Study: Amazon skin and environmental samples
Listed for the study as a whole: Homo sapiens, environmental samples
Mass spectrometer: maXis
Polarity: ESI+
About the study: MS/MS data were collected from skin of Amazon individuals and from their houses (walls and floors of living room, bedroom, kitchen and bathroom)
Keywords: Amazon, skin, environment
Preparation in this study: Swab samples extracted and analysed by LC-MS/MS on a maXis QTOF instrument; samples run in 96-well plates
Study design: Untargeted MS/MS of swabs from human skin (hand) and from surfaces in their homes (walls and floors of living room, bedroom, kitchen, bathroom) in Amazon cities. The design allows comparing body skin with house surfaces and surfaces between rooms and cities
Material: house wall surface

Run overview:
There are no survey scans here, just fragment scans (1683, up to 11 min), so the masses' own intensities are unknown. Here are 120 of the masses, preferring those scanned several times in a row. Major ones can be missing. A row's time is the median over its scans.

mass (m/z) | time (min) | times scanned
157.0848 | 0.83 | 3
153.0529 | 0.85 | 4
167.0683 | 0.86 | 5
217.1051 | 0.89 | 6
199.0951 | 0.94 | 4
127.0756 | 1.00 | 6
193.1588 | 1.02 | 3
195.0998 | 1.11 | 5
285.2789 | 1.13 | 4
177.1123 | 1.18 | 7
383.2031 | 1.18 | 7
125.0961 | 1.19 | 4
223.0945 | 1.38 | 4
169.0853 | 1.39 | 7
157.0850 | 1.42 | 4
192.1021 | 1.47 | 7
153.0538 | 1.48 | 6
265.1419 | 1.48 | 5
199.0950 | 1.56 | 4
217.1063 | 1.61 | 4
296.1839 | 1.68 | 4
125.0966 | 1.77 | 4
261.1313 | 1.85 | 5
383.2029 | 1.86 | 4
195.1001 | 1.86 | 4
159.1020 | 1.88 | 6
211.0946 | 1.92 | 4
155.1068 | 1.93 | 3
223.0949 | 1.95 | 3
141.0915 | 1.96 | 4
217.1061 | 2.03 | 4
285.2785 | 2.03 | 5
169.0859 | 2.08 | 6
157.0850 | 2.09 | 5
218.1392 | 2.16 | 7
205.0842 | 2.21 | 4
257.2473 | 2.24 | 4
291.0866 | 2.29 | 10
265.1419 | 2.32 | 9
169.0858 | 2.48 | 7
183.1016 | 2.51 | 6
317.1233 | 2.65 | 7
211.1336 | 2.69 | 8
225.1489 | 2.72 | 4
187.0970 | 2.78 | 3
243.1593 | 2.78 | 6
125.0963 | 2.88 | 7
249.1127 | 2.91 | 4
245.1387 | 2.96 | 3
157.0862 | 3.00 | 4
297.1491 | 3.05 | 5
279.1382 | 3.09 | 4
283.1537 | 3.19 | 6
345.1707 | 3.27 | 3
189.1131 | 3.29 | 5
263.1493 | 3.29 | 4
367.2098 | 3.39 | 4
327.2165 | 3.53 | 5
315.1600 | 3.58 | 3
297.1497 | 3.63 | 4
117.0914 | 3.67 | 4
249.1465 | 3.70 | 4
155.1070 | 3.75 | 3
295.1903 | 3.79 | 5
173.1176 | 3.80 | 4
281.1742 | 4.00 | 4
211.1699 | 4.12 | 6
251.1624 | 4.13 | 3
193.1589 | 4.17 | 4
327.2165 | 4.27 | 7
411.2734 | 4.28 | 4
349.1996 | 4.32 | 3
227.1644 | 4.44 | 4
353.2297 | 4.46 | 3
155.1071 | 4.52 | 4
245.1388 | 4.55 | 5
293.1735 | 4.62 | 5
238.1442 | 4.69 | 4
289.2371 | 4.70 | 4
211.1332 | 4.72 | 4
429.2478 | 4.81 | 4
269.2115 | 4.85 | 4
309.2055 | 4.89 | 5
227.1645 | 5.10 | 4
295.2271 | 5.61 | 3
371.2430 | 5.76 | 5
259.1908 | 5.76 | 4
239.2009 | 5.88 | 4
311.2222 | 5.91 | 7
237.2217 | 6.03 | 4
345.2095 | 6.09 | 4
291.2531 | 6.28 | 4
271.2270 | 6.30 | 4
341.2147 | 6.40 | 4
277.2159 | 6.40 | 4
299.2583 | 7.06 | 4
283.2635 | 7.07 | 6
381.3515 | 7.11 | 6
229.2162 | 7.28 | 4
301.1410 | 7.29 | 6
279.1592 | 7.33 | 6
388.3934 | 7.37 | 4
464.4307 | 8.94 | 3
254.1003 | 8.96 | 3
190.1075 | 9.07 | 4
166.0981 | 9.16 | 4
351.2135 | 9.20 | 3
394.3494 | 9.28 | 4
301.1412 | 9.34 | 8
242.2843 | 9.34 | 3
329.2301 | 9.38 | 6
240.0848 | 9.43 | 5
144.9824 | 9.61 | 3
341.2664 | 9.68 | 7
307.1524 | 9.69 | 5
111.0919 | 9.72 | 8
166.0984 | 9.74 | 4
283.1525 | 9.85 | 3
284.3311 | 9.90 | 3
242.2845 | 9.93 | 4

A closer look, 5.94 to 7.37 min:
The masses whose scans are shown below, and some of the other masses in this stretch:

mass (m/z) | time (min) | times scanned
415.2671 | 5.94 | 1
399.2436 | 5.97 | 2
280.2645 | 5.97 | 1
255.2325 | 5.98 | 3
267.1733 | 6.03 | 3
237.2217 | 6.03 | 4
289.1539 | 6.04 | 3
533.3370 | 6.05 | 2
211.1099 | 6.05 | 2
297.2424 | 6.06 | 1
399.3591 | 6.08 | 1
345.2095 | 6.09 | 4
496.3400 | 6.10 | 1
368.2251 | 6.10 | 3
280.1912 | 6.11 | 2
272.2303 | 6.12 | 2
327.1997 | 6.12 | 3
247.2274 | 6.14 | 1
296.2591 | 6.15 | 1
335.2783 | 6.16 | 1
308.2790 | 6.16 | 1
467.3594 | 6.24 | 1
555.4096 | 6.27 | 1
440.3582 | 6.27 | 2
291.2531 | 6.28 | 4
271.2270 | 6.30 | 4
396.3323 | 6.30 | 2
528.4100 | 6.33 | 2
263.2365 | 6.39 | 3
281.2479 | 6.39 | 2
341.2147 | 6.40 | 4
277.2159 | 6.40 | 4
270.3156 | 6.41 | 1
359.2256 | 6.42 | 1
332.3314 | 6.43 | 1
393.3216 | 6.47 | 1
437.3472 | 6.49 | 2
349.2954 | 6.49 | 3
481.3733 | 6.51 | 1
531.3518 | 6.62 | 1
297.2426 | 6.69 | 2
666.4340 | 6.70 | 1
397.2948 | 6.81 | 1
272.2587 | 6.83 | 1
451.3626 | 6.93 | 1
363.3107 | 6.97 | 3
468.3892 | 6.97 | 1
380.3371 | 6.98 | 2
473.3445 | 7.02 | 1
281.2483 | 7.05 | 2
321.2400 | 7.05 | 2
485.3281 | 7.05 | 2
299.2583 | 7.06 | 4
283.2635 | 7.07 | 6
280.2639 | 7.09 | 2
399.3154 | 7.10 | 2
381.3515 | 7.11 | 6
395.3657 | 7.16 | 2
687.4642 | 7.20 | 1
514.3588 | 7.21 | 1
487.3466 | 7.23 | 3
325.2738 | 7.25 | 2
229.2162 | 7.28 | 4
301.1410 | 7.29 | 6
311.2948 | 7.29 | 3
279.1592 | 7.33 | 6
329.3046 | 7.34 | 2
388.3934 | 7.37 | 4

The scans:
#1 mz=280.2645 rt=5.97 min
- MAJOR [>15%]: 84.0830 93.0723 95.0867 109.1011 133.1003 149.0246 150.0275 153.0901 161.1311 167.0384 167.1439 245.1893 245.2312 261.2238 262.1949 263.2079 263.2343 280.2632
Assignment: Ion formula C18H34NO+; adduct and structure open.

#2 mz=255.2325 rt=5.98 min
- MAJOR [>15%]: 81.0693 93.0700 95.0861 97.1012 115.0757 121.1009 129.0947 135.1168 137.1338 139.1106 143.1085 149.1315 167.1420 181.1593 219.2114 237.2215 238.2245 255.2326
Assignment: Ion formula C16H31O2+; adduct and structure open. (p = 1.00). Class: Fatty Acyls.
Peak formulas, by exact mass: 255.2326 C16H31O2+ (precursor) | 237.2215 C16H29O+ (loss of H2O) | 219.2114 C16H27+ (loss of 2 H2O) | 181.1593 C12H21O+ (loss of C4H10O) | 167.1420 C11H19O+ (loss of C5H12O) | 135.1168 C10H15+ | 121.1009 C9H13+ | 115.0757 C6H11O2+ | 97.1012 C7H13+ | 95.0861 C7H11+ | 93.0700 C7H9+ | 81.0693 C6H9+

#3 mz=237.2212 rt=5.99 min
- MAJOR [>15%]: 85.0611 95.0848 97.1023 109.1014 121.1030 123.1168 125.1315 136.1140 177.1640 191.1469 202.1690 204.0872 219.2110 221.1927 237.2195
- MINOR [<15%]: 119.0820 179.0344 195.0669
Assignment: Ion formula C16H29O+; adduct and structure open. Some main peaks are unassigned, so the spectrum may be mixed.

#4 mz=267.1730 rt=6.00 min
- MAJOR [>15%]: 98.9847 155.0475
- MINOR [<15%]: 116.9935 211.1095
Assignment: Best structure, with high confidence: Tributyl phosphate, CCCCOP(=O)(OCCCC)OCCCC (C12H27O4P, [M+H]+). (p = 0.92). Class: Organic phosphoric acids and derivatives.
Peak formulas, by exact mass: 211.1095 C8H20O4P+ (piece *OP(=O)(OCCCC)OCCCC) | 155.0475 C4H12O4P+ | 98.9847 H4O4P+
Structure candidates for C12H27O4P [M+H]+, most likely first: Tributyl phosphate, CCCCOP(=O)(OCCCC)OCCCC, p=0.92 | none of these, p=0.08

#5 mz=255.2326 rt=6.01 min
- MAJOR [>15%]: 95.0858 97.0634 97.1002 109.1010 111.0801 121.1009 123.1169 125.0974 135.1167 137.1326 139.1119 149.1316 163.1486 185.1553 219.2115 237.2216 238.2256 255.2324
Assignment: Ion formula C16H31O2+; adduct and structure open. (p = 1.00).
Peak formulas, by exact mass: 255.2324 C16H31O2+ (precursor) | 237.2216 C16H29O+ (loss of H2O) | 219.2115 C16H27+ (loss of 2 H2O) | 139.1119 C9H15O+ | 137.1326 C10H17+ | 135.1167 C10H15+ | 123.1169 C9H15+ | 121.1009 C9H13+ | 111.0801 C7H11O+ | 109.1010 C8H13+ | 97.1002 C7H13+ | 95.0858 C7H11+

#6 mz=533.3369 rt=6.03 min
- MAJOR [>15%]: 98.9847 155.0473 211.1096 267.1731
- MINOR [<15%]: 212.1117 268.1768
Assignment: Elutes with scan 4, and together they fit one molecule, C12H27O4P, as [M+H]+ there and [2M+H]+ here. So this ion is probably C24H55O8P2+.
Peak formulas, by exact mass: 211.1096 C8H20O4P+ | 155.0473 C4H12O4P+ | 98.9847 H4O4P+

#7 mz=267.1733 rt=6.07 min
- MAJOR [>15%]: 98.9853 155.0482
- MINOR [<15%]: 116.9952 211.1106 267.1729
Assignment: Best structure, with high confidence: Tributyl phosphate, CCCCOP(=O)(OCCCC)OCCCC (C12H27O4P, [M+H]+). (p = 0.92).
Peak formulas, by exact mass: 267.1729 C12H28O4P+ (precursor) | 211.1106 C8H20O4P+ (piece *OP(=O)(OCCCC)OCCCC) | 98.9853 H4O4P+
Structure candidates for C12H27O4P [M+H]+, most likely first: Tributyl phosphate, CCCCOP(=O)(OCCCC)OCCCC, p=0.92 | none of these, p=0.08

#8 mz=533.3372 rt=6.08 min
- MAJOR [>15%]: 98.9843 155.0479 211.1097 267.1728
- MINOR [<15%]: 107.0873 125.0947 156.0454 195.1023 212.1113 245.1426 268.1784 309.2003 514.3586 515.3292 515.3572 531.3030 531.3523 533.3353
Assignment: Appears at about the same time as scan 4, and together they fit one molecule, C12H27O4P, as [M+H]+ there and [2M+H]+ here. That would make the ion C24H55O8P2+.
Peak formulas, by exact mass: 533.3353 C24H55O8P2+ (precursor) | 515.3292 C24H53O7P2+ (loss of H2O) | 245.1426 C9H27O3P2+ | 211.1097 C8H20O4P+ | 195.1023 C11H15O3+ | 98.9843 H4O4P+

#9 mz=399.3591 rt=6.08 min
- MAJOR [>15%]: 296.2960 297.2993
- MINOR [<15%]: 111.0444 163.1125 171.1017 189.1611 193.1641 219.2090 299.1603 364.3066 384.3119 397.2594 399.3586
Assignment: C23H47N2O3+; most likely C23H46N2O3 as [M+H]+. No structure assigned. (p = 0.96). Class: Carboxylic acids and derivatives.
Peak formulas, by exact mass: 399.3586 C23H47N2O3+ (precursor) | 296.2960 C19H38NO+ | 171.1017 C9H15O3+ | 111.0444 C6H7O2+
Structure candidates for C23H46N2O3 [M+H]+, most likely first: pendecamaine, CCCCCCCCCCCCCCCC(=O)NCCC[N+](C)(C)CC(=O)[O-], p=0.50 | none of these, p=0.50

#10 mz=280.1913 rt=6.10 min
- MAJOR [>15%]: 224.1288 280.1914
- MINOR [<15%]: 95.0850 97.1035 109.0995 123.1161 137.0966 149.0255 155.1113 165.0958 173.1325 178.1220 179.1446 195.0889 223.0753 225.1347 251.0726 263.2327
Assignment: C16H26NO3+; most likely C16H25NO3 as [M+H]+. No structure assigned. (p = 0.97).
Peak formulas, by exact mass: 280.1914 C16H26NO3+ (precursor) | 224.1288 C12H18NO3+ (loss of C4H8) | 195.0889 C10H13NO3+• | 178.1220 C11H16NO+ | 173.1325 C13H17+ | 137.0966 C9H13O+ | 123.1161 C9H15+ | 95.0850 C7H11+
Structure candidates for C16H25NO3 [M+H]+, most likely first: Axomadol, COc1cccc(C2(O)CC(O)CCC2CN(C)C)c1, p=0.40 | none of these, p=0.60

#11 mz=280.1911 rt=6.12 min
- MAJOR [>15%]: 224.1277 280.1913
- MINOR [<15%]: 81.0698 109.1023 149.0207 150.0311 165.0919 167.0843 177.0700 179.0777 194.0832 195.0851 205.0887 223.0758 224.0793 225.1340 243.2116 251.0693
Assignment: C16H26NO3+; most likely C16H25NO3 as [M+H]+. No structure assigned.

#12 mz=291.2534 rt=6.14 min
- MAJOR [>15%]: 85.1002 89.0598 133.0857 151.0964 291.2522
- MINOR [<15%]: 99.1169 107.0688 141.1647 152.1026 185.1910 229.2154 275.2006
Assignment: C16H35O4+; most likely C16H34O4 as [M+H]+. No structure assigned. (p = 0.95).
Peak formulas, by exact mass: 291.2522 C16H35O4+ (precursor) | 229.2154 C14H29O2+ (loss of C2H6O2) | 185.1910 C12H25O+ | 151.0964 C6H15O4+ | 141.1647 C10H21+ | 99.1169 C7H15+ | 85.1002 C6H13+

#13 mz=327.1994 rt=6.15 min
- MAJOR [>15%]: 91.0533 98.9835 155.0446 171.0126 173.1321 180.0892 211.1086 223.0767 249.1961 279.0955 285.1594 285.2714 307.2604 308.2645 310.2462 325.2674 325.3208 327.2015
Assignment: No annotation.

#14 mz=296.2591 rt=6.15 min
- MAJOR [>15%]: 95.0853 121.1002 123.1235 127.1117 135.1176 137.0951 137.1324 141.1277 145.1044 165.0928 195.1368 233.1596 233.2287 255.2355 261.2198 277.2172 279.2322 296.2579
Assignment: Ion formula C18H34NO2+; adduct and structure open.

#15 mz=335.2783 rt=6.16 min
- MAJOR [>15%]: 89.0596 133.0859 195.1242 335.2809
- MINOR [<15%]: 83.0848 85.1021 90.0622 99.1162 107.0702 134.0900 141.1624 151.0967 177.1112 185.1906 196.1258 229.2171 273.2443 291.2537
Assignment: Ion formula C18H39O5+; adduct and structure open. (p = 1.00).
Peak formulas, by exact mass: 335.2809 C18H39O5+ (precursor) | 291.2537 C16H35O4+ (loss of C2H4O) | 229.2171 C14H29O2+ | 185.1906 C12H25O+ | 151.0967 C6H15O4+ | 107.0702 C4H11O3+ | 99.1162 C7H15+ | 85.1021 C6H13+ | 83.0848 C6H11+

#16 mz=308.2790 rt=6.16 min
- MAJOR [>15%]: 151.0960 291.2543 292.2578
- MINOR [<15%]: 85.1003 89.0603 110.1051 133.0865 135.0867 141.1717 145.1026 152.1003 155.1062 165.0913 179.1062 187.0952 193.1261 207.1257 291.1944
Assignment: Tentative composition C16H38NO4+. (p = 0.54).
Peak formulas, by exact mass: 291.2543 C16H35O4+ (loss of NH3) | 155.1062 C9H15O2+ | 151.0960 C6H15O4+ | 85.1003 C6H13+
Structure candidates for C16H34O4 [M+NH4]+, most likely first: 2-[2-(2-decoxyethoxy)ethoxy]ethanol, CCCCCCCCCCOCCOCCOCCO, p=0.29 | none of these, p=0.71

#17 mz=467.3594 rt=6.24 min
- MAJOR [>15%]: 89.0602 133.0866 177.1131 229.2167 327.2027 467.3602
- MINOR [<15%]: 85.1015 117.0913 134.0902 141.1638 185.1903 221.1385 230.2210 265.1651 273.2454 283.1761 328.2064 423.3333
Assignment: C24H51O8+; most likely C24H50O8 as [M+H]+. No structure assigned. (p = 0.95).
Peak formulas, by exact mass: 467.3602 C24H51O8+ (precursor) | 423.3333 C22H47O7+ (loss of C2H4O) | 327.2027 C14H31O8+ | 283.1761 C12H27O7+ | 265.1651 C12H25O6+ | 229.2167 C14H29O2+ | 221.1385 C10H21O5+ | 185.1903 C12H25O+ | 177.1131 C8H17O4+ | 141.1638 C10H21+ | 133.0866 C6H13O3+ | 117.0913 C6H13O2+ | 89.0602 C4H9O2+ | 85.1015 C6H13+
Structure candidates for C24H50O8 [M+H]+, most likely first: CCCCCCCCCCOCCOCCOCCOCCOCCOCCOCCO, p=0.47 | none of these, p=0.53

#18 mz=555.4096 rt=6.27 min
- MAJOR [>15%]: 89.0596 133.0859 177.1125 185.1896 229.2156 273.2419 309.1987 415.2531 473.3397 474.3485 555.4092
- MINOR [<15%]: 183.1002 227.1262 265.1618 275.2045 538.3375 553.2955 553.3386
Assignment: Tentative composition C28H59O10+. (p = 0.54).
Peak formulas, by exact mass: 555.4092 C28H59O10+ (precursor) | 415.2531 C18H39O10+ | 273.2419 C16H33O3+ | 229.2156 C14H29O2+ | 185.1896 C12H25O+ | 177.1125 C8H17O4+ | 133.0859 C6H13O3+ | 89.0596 C4H9O2+
Structure candidates for C28H58O10 [M+H]+, most likely first: CCCCCCCCCCOCCOCCOCCOCCOCCOCCOCCOCCOCCO, p=0.18 | CCCCCCCOCCOCCOCCOCCOCCOCCOCCOCCOCCOC(C)C, p=0.03 | CCCCCCCCCCC(O)COCCOCCOCCOCCOCCOCCOCCOCCO, p=0.03 | none of these, p=0.76

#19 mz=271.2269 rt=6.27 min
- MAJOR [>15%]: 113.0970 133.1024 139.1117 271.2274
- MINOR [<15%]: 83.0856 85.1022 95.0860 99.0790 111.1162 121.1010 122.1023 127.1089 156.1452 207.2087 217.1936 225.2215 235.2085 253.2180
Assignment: C16H31O3+; most likely C16H30O3 as [M+H]+. No structure assigned.

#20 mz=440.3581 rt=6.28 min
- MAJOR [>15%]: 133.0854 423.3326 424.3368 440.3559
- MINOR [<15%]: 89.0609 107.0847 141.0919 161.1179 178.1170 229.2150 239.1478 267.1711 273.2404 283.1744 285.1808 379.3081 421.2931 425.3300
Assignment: [M+NH4]+ of C22H46O7; a weak lead is CCCCCCCCCCOCCOCCOCCOCCOCCOCCO or something close to it. A better scan would help confirm this. (p = 0.57).
Peak formulas, by exact mass: 440.3559 C22H50NO7+ (precursor) | 423.3326 C22H47O7+ (loss of NH3) | 283.1744 C12H27O7+ | 239.1478 C10H23O6+ | 229.2150 C14H29O2+ | 161.1179 C8H17O3+ | 141.0919 C8H13O2+ | 133.0854 C6H13O3+ | 107.0847 C8H11+

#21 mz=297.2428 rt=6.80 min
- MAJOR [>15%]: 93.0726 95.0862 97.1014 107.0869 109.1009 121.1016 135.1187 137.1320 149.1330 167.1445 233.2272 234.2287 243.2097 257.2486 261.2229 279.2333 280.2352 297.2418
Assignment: Ion formula C18H33O3+; adduct and structure open. (p = 1.00).
Peak formulas, by exact mass: 297.2418 C18H33O3+ (precursor) | 279.2333 C18H31O2+ (loss of H2O) | 261.2229 C18H29O+ (loss of 2 H2O) | 243.2097 C18H27+ (loss of 3 H2O) | 233.2272 C17H29+ (loss of CH2O2 + H2O) | 149.1330 C11H17+ | 137.1320 C10H17+ | 121.1016 C9H13+ | 109.1009 C8H13+ | 97.1014 C7H13+ | 95.0862 C7H11+

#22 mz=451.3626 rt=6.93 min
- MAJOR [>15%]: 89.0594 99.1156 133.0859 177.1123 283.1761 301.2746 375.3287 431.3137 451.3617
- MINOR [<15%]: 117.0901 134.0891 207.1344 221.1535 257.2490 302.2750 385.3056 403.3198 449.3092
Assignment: C24H51O7+; most likely C24H50O7 as [M+H]+. No structure assigned. (p = 0.91). Class: Organooxygen compounds.
Peak formulas, by exact mass: 451.3617 C24H51O7+ (precursor) | 301.2746 C18H37O3+ | 283.1761 C12H27O7+ | 257.2490 C16H33O2+ | 221.1535 C14H21O2+ | 117.0901 C6H13O2+
Structure candidates for C24H50O7 [M+H]+, most likely first: Hexaethylene glycol monododecyl ether, CCCCCCCCCCCCOCCOCCOCCOCCOCCOCCO, p=0.46 | none of these, p=0.54

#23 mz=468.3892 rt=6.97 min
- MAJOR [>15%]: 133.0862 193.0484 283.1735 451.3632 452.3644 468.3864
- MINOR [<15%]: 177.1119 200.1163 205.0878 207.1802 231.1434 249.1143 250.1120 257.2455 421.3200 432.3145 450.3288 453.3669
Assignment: Comes out with scan 22, and the two masses fit one molecule, C24H50O7, as [M+H]+ there and [M+NH4]+ here. [M+NH4]+ of C24H50O7; a weak lead is Hexaethylene glycol monododecyl ether, CCCCCCCCCCCCOCCOCCOCCOCCOCCOCCO or something close to it. A better scan would help confirm this. (p = 0.63).
Peak formulas, by exact mass: 468.3864 C24H54NO7+ (precursor) | 451.3632 C24H51O7+ (loss of NH3) | 283.1735 C12H27O7+

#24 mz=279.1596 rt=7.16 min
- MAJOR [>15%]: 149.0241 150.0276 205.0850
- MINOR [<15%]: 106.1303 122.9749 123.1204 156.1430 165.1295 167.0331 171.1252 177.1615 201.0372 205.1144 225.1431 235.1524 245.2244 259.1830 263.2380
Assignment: C16H23O4+; most likely C16H22O4 as [M+H]+. No structure assigned. (p = 0.92).
Peak formulas, by exact mass: 205.0850 C12H13O3+ (loss of C4H10O) | 167.0331 C8H7O4+ | 149.0241 C8H5O3+
Structure candidates for C16H22O4 [M+H]+, most likely first: Dibutyl phthalate, CCCCOC(=O)c1ccccc1C(=O)OCCCC, p=0.09 | Diisobutyl phthalate, CC(C)COC(=O)c1ccccc1C(=O)OCC(C)C, p=0.05 | none of these, p=0.86

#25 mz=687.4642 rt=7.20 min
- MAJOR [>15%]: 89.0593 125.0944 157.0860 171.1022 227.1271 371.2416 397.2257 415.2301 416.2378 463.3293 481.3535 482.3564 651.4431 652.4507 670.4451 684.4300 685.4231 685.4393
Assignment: Mass differences fit 2 H2O to 651.4431. Small ions: 171.1022 C9H15O3+, 89.0593 C4H9O2+.

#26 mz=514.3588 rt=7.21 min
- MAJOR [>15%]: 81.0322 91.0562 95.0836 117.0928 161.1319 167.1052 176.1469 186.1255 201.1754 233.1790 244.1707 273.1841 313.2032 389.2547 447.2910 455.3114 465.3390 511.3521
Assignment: Small ions: 161.1319 C12H17+.

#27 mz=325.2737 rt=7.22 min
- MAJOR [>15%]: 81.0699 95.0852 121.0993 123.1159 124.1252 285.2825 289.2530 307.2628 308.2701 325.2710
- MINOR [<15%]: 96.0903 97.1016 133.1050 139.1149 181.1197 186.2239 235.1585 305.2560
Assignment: Ion formula C20H37O3+; adduct and structure open. (p = 0.97).
Peak formulas, by exact mass: 325.2710 C20H37O3+ (precursor) | 307.2628 C20H35O2+ (loss of H2O) | 289.2530 C20H33O+ (loss of 2 H2O) | 123.1159 C9H15+ | 97.1016 C7H13+ | 95.0852 C7H11+ | 81.0699 C6H9+

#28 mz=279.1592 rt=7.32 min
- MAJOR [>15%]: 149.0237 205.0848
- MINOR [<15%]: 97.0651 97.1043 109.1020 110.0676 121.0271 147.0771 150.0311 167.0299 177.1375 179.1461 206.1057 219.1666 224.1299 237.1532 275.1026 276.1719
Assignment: C16H23O4+; most likely C16H22O4 as [M+H]+. No structure assigned. (p = 0.97).
Peak formulas, by exact mass: 205.0848 C12H13O3+ (loss of C4H10O) | 149.0237 C8H5O3+ | 109.1020 C8H13+ | 97.0651 C6H9O+
Structure candidates for C16H22O4 [M+H]+, most likely first: Dibutyl phthalate, CCCCOC(=O)c1ccccc1C(=O)OCCCC, p=0.09 | Diisobutyl phthalate, CC(C)COC(=O)c1ccccc1C(=O)OCC(C)C, p=0.04 | Butyl isobutyl phthalate, CCCCOC(=O)c1ccccc1C(=O)OCC(C)C, p=0.04 | Octyl hydrogen phthalate, CCCCCCCCOC(=O)c1ccccc1C(=O)O, p=0.03 | none of these, p=0.80

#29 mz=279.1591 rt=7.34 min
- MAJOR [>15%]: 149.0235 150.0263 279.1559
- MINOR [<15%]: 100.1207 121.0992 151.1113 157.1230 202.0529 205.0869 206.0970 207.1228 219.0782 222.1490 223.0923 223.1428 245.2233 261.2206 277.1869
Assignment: C16H23O4+; most likely C16H22O4 as [M+H]+. No structure assigned. (p = 0.94). Class: Benzene and substituted derivatives.
Peak formulas, by exact mass: 279.1559 C16H23O4+ (precursor) | 205.0869 C12H13O3+ (loss of C4H10O) | 157.1230 C9H17O2+ | 151.1113 C10H15O+ | 149.0235 C8H5O3+
Structure candidates for C16H22O4 [M+H]+, most likely first: Dibutyl phthalate, CCCCOC(=O)c1ccccc1C(=O)OCCCC, p=0.24 | Butyl isobutyl phthalate, CCCCOC(=O)c1ccccc1C(=O)OCC(C)C, p=0.08 | none of these, p=0.68

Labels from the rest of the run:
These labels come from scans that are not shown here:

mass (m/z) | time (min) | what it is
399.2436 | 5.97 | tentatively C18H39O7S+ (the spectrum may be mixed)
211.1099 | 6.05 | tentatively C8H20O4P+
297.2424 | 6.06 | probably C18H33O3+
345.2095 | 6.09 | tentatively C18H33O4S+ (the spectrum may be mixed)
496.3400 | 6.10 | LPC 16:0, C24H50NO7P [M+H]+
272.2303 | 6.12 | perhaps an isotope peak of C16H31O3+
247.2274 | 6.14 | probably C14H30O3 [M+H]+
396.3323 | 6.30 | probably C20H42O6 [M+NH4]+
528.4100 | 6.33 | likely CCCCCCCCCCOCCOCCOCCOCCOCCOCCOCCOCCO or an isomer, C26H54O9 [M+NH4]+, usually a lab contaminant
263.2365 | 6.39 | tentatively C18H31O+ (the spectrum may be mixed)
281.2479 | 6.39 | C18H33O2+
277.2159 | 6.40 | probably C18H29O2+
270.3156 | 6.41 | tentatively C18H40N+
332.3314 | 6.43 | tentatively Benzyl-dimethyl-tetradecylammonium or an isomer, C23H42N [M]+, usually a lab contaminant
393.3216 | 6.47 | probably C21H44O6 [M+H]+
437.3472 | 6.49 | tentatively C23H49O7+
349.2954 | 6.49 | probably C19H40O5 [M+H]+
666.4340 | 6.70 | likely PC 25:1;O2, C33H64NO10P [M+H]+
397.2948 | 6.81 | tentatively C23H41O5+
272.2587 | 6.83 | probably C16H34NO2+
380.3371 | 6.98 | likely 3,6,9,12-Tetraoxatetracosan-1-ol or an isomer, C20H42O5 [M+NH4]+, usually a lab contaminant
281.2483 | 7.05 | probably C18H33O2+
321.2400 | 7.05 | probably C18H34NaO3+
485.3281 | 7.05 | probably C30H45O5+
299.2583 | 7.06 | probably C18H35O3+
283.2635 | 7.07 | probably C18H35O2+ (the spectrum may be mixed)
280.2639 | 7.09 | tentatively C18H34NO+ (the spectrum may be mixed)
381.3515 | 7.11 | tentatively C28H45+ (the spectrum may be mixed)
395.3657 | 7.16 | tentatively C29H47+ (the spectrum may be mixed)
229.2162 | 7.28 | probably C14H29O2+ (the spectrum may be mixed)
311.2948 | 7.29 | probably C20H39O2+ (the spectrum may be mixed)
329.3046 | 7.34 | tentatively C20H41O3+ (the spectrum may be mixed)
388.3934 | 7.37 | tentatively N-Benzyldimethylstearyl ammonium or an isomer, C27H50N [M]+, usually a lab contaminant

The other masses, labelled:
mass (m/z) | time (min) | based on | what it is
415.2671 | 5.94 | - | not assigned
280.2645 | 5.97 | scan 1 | probably C18H34NO+
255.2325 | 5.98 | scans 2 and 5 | C16H31O2+
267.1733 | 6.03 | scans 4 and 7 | Tributyl phosphate, C12H27O4P [M+H]+, usually a lab contaminant
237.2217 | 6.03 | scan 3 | probably C16H29O+ (the spectrum may be mixed)
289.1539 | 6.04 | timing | probably [M+Na]+ of the molecule that gives 267.1733 (Tributyl phosphate), usually a lab contaminant
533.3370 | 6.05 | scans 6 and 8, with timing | probably [2M+H]+ of the molecule that gives 267.1733 (Tributyl phosphate), usually a lab contaminant
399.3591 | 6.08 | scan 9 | probably C23H46N2O3 [M+H]+
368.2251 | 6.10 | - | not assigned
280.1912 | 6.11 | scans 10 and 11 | probably C16H25NO3 [M+H]+
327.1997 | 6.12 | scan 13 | not assigned
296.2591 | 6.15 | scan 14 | probably C18H34NO2+
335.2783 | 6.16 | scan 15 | C18H39O5+
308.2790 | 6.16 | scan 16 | tentatively C16H38NO4+
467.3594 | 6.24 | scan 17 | probably C24H50O8 [M+H]+
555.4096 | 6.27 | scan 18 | tentatively C28H59O10+
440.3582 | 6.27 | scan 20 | tentatively CCCCCCCCCCOCCOCCOCCOCCOCCOCCO or an isomer, C22H46O7 [M+NH4]+, usually a lab contaminant
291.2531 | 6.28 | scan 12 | probably C16H34O4 [M+H]+
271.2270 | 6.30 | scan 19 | probably C16H30O3 [M+H]+
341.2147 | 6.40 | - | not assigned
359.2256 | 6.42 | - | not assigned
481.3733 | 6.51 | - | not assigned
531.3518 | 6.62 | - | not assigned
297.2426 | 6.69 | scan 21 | C18H33O3+
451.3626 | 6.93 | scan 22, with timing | probably [M+H]+ of the molecule that gives 468.3892 (tentatively Hexaethylene glycol monododecyl ether or an isomer), usually a lab contaminant
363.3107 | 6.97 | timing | probably [M+H]+ of the molecule that gives 380.3371 (likely 3,6,9,12-Tetraoxatetracosan-1-ol or an isomer), usually a lab contaminant
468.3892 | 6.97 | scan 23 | tentatively Hexaethylene glycol monododecyl ether or an isomer, C24H50O7 [M+NH4]+, usually a lab contaminant
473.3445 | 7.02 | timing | probably [M+Na]+ of the molecule that gives 468.3892 (tentatively Hexaethylene glycol monododecyl ether or an isomer), usually a lab contaminant
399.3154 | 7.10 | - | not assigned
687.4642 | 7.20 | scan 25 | not assigned
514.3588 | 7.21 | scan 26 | not assigned
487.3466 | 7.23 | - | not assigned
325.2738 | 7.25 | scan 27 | C20H37O3+
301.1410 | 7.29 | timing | probably [M+Na]+ of the molecule that gives 279.1592 (C16H22O4)
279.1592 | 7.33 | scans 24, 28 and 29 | probably C16H22O4 [M+H]+

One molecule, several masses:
- At 6.03 min, 3 masses probably come from one molecule, Tributyl phosphate (C12H27O4P), usually a lab contaminant: 267.1733 [M+H]+, 289.1539 [M+Na]+ and 533.3370 [2M+H]+.
- At 6.97 min, 3 masses probably come from one molecule, tentatively Hexaethylene glycol monododecyl ether or an isomer (C24H50O7), usually a lab contaminant: 468.3892 [M+NH4]+, 451.3626 [M+H]+ and 473.3445 [M+Na]+.
- At 6.98 min, 2 masses probably come from one molecule, likely 3,6,9,12-Tetraoxatetracosan-1-ol or an isomer (C20H42O5), usually a lab contaminant: 380.3371 [M+NH4]+ and 363.3107 [M+H]+.
- At 7.33 min, 2 masses probably come from one molecule, C16H22O4: 279.1592 [M+H]+ and 301.1410 [M+Na]+.